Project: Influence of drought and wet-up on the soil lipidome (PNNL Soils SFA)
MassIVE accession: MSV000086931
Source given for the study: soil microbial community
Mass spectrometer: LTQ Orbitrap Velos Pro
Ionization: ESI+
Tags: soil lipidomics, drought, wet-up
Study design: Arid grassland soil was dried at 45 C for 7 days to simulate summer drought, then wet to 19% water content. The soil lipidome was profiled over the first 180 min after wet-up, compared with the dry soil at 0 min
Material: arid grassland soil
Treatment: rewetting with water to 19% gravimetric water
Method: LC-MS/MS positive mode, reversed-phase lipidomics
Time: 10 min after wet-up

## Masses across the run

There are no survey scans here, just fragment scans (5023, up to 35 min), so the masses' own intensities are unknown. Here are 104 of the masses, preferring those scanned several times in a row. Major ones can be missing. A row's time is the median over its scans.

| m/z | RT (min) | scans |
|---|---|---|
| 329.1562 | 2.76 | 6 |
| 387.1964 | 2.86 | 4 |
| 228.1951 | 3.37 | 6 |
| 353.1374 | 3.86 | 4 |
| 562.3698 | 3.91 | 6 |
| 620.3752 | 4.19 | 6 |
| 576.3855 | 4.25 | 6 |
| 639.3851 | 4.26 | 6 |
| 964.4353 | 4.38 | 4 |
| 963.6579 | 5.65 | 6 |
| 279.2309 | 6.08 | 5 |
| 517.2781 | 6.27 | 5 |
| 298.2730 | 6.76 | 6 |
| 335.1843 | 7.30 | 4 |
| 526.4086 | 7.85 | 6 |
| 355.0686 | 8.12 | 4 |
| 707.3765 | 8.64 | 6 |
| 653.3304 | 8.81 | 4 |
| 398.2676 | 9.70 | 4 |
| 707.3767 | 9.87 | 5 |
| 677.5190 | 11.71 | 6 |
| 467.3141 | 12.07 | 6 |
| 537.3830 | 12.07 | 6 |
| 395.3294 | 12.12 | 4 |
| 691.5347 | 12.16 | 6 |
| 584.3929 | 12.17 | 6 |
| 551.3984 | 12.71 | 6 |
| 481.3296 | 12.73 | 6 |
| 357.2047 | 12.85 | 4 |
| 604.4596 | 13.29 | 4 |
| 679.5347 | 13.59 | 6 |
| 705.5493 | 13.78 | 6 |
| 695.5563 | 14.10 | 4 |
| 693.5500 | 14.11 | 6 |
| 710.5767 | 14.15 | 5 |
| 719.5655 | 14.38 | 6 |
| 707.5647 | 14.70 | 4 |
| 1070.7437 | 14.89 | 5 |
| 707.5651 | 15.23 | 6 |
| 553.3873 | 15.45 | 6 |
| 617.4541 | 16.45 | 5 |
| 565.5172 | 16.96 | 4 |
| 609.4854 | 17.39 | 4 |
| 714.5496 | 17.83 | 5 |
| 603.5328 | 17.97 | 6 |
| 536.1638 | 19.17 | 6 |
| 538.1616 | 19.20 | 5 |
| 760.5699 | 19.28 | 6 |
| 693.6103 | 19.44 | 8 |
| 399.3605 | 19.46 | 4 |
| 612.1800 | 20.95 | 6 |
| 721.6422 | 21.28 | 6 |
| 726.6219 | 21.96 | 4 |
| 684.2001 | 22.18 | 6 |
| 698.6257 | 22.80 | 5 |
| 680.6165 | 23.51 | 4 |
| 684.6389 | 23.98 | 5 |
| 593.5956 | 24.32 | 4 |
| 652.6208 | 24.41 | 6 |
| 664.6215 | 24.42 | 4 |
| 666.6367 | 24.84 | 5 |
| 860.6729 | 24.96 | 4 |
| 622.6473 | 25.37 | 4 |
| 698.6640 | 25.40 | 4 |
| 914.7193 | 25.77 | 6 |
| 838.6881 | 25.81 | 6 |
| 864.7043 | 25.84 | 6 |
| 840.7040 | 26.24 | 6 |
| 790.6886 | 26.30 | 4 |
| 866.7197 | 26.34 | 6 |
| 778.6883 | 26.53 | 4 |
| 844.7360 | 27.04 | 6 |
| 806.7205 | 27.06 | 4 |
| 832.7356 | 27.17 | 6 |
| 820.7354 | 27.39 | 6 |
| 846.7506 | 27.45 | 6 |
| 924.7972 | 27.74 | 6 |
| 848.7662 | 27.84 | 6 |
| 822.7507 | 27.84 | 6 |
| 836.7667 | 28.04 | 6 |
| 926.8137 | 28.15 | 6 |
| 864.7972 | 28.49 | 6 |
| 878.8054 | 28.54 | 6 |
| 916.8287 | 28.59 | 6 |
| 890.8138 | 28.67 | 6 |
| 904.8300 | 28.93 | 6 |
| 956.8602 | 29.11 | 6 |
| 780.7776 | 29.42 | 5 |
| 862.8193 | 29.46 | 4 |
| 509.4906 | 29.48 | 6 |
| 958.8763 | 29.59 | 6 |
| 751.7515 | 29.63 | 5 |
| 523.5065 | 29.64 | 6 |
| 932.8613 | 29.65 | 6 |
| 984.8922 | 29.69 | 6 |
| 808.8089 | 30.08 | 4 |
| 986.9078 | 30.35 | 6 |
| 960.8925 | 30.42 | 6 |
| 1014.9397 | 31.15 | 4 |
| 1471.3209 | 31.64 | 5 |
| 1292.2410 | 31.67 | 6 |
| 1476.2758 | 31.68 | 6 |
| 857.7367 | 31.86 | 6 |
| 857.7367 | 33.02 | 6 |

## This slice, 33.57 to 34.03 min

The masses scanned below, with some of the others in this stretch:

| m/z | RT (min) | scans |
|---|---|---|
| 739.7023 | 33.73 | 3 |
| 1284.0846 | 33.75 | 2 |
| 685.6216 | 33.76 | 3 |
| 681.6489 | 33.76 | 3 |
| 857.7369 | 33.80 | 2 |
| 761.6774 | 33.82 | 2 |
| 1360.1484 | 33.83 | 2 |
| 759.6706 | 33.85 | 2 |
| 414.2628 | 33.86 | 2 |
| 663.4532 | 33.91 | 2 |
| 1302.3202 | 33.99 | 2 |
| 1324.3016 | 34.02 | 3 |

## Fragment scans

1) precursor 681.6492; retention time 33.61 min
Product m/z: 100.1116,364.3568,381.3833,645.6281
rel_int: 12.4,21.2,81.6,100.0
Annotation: [M+H]+ of C42H84N2O4; a weak lead is CCCCCCC(O)CCCCCCCCCCC(=O)NCCCCCCNC(=O)CCCCCCCCCCC(O)CCCCCC or something close to it.
Peak assignments:
  100.1116 = C6H14N+
  364.3568 = C24H46NO+
  381.3833 = C24H49N2O+
  645.6281 = C42H81N2O2+ (loss of 2 H2O)

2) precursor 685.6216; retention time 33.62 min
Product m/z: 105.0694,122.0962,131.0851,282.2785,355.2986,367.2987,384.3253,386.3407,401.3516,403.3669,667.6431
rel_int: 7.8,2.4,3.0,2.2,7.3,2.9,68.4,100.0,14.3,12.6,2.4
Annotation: Best ion formula, uncertain: C44H81N2O3+.
Peak assignments:
  105.0694 = C8H9+
  355.2986 = C25H39O+
  384.3253 = C26H42NO+
  386.3407 = C26H44NO+
  401.3516 = C26H45N2O+
  403.3669 = C26H47N2O+
Chance of each structure for C44H80N2O3 [M+H]+:
  CCCCCCCCCCCCCCCCCC(=O)NCc1cccc(CNC(=O)CCCCCCCCCCC(O)CCCCCC)c1, p=15%
  CCCCCCCCCCCCCCCCCC(=O)NCc1ccc(CNC(=O)CCCCCCCCCCC(O)CCCCCC)cc1 (in silico), p=4%
  none of these, p=81%

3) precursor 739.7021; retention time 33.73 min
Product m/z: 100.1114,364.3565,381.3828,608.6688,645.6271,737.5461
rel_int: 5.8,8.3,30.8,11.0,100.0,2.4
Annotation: Ranked ion formulas (unconfirmed): C49H91N2O2+, score 0.52. Assuming C49H91N2O2+: fragments: 645.6271 C42H81N2O2+, 608.6688 C41H86NO+, 381.3828 C24H49N2O+, 364.3565 C24H46NO+, 100.1114 C6H14N+.

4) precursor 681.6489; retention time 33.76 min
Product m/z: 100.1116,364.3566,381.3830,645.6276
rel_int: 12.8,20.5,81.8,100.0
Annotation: [M+H]+ of C42H84N2O4; a weak lead is CCCCCCC(O)CCCCCCCCCCC(=O)NCCCCCCNC(=O)CCCCCCCCCCC(O)CCCCCC or something close to it. Likely class: Fatty Acyls.
Peak assignments:
  100.1116 = C6H14N+
  364.3566 = C24H46NO+
  381.3830 = C24H49N2O+
  645.6276 = C42H81N2O2+ (loss of 2 H2O)

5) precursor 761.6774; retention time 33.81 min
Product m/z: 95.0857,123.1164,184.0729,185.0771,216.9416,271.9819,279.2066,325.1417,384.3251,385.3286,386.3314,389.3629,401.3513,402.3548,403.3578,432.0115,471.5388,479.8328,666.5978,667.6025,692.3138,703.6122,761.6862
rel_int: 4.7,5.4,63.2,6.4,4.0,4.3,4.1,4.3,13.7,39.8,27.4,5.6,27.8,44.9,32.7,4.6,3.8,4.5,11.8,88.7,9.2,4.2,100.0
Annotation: Small ions: 123.1164 C9H15+, 95.0857 C7H11+.

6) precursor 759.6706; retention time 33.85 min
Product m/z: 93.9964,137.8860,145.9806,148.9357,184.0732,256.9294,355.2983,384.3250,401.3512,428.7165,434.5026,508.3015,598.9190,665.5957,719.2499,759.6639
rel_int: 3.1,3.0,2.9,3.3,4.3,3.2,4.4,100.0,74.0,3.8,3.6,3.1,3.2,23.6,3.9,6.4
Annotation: Ranked ion formulas (unconfirmed): C44H92N2O5P+, score 0.20.

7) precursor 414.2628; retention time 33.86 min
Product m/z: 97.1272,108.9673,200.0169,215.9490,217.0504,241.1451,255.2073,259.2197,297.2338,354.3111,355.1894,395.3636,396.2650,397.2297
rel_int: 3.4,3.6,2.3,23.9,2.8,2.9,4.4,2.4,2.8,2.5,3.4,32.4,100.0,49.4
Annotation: Composition C25H36NO4+; not identified further. A better scan would help confirm this. Much of the strong signal is not assigned to this ion.

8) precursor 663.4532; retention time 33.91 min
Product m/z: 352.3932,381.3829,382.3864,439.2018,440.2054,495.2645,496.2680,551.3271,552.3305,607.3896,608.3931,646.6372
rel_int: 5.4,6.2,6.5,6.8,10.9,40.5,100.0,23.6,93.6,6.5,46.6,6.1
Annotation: Composition C42H64O4P+; not identified further. Much of the strong signal is not assigned to this ion.

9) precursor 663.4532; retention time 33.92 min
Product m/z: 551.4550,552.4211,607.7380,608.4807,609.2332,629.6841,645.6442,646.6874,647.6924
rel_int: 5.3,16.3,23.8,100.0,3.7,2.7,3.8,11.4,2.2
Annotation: Composition C42H64O4P+; not identified further. A better scan would help confirm this.

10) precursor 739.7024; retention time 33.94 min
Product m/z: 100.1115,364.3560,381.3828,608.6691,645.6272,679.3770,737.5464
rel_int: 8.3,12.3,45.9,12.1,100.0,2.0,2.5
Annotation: Ranked ion formulas (unconfirmed): C49H91N2O2+, score 0.66. Assuming C49H91N2O2+: assigned product ions: 645.6272 C42H81N2O2+, 608.6691 C41H86NO+, 381.3828 C24H49N2O+, 364.3560 C24H46NO+, 100.1115 C6H14N+.

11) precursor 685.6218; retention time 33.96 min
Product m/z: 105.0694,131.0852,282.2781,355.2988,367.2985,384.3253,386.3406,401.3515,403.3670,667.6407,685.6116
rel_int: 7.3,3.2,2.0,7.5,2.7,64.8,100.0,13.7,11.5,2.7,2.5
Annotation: Best ion formula, uncertain: C44H81N2O3+.
Peak assignments:
  105.0694 = C8H9+
  355.2988 = C25H39O+
  384.3253 = C26H42NO+
  386.3406 = C26H44NO+
  401.3515 = C26H45N2O+
  403.3670 = C26H47N2O+
Chance of each structure for C44H80N2O3 [M+H]+:
  CCCCCCCCCCCCCCCCCC(=O)NCc1cccc(CNC(=O)CCCCCCCCCCC(O)CCCCCC)c1, p=15%
  CCCCCCCCCCCCCCCCCC(=O)NCc1ccc(CNC(=O)CCCCCCCCCCC(O)CCCCCC)cc1 (in silico), p=4%
  none of these, p=81%

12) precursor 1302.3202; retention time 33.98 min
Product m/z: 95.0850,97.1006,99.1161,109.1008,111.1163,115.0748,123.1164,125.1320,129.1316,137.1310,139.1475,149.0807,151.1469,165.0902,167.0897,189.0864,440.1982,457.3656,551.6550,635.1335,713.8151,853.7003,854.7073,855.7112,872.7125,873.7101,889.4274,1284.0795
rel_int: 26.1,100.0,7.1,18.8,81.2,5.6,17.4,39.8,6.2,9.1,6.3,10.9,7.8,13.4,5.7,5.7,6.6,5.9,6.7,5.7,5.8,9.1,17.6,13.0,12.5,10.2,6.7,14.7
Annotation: Small ions: 151.1469 C11H19+, 139.1475 C10H19+, 125.1320 C9H17+, 123.1164 C9H15+, 115.0748 C6H11O2+, 111.1163 C8H15+, 109.1008 C8H13+, 99.1161 C7H15+, 97.1006 C7H13+, 95.0850 C7H11+.

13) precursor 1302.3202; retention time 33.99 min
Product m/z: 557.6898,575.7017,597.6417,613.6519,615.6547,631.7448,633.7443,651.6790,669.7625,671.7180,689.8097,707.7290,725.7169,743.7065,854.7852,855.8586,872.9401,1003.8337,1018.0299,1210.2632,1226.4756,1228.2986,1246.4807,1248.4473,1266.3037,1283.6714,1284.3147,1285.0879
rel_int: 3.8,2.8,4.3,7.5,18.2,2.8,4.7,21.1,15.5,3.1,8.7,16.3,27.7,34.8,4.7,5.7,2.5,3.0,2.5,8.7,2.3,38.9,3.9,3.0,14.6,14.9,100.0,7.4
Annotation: Mass differences fit H2O to 1284.3147, 2 H2O to 1266.3037.

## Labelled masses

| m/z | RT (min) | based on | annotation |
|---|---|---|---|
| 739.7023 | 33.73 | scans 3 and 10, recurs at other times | no label (perhaps background, or a peak's tail) |
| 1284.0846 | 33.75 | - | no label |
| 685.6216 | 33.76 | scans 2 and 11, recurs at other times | tentatively C44H81N2O3+ (perhaps background, or a peak's tail) |
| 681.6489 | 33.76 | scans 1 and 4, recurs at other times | tentatively CCCCCCC(O)CCCCCCCCCCC(=O)NCCCCCCNC(=O)CCCCCCCCCCC(O)CCCCCC or an isomer, C42H84N2O4 [M+H]+, usually a lab contaminant (perhaps background, or a peak's tail) |
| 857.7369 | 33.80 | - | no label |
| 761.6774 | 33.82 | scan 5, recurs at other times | no label (perhaps background, or a peak's tail) |
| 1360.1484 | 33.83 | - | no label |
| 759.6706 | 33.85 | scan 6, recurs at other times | no label (perhaps background, or a peak's tail) |
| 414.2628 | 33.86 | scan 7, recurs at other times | probably C25H36NO4+ (the spectrum may be mixed) (perhaps background, or a peak's tail) |
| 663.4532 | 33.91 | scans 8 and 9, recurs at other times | probably C42H64O4P+ (the spectrum may be mixed) (perhaps background, or a peak's tail) |
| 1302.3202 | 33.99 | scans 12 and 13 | no label |
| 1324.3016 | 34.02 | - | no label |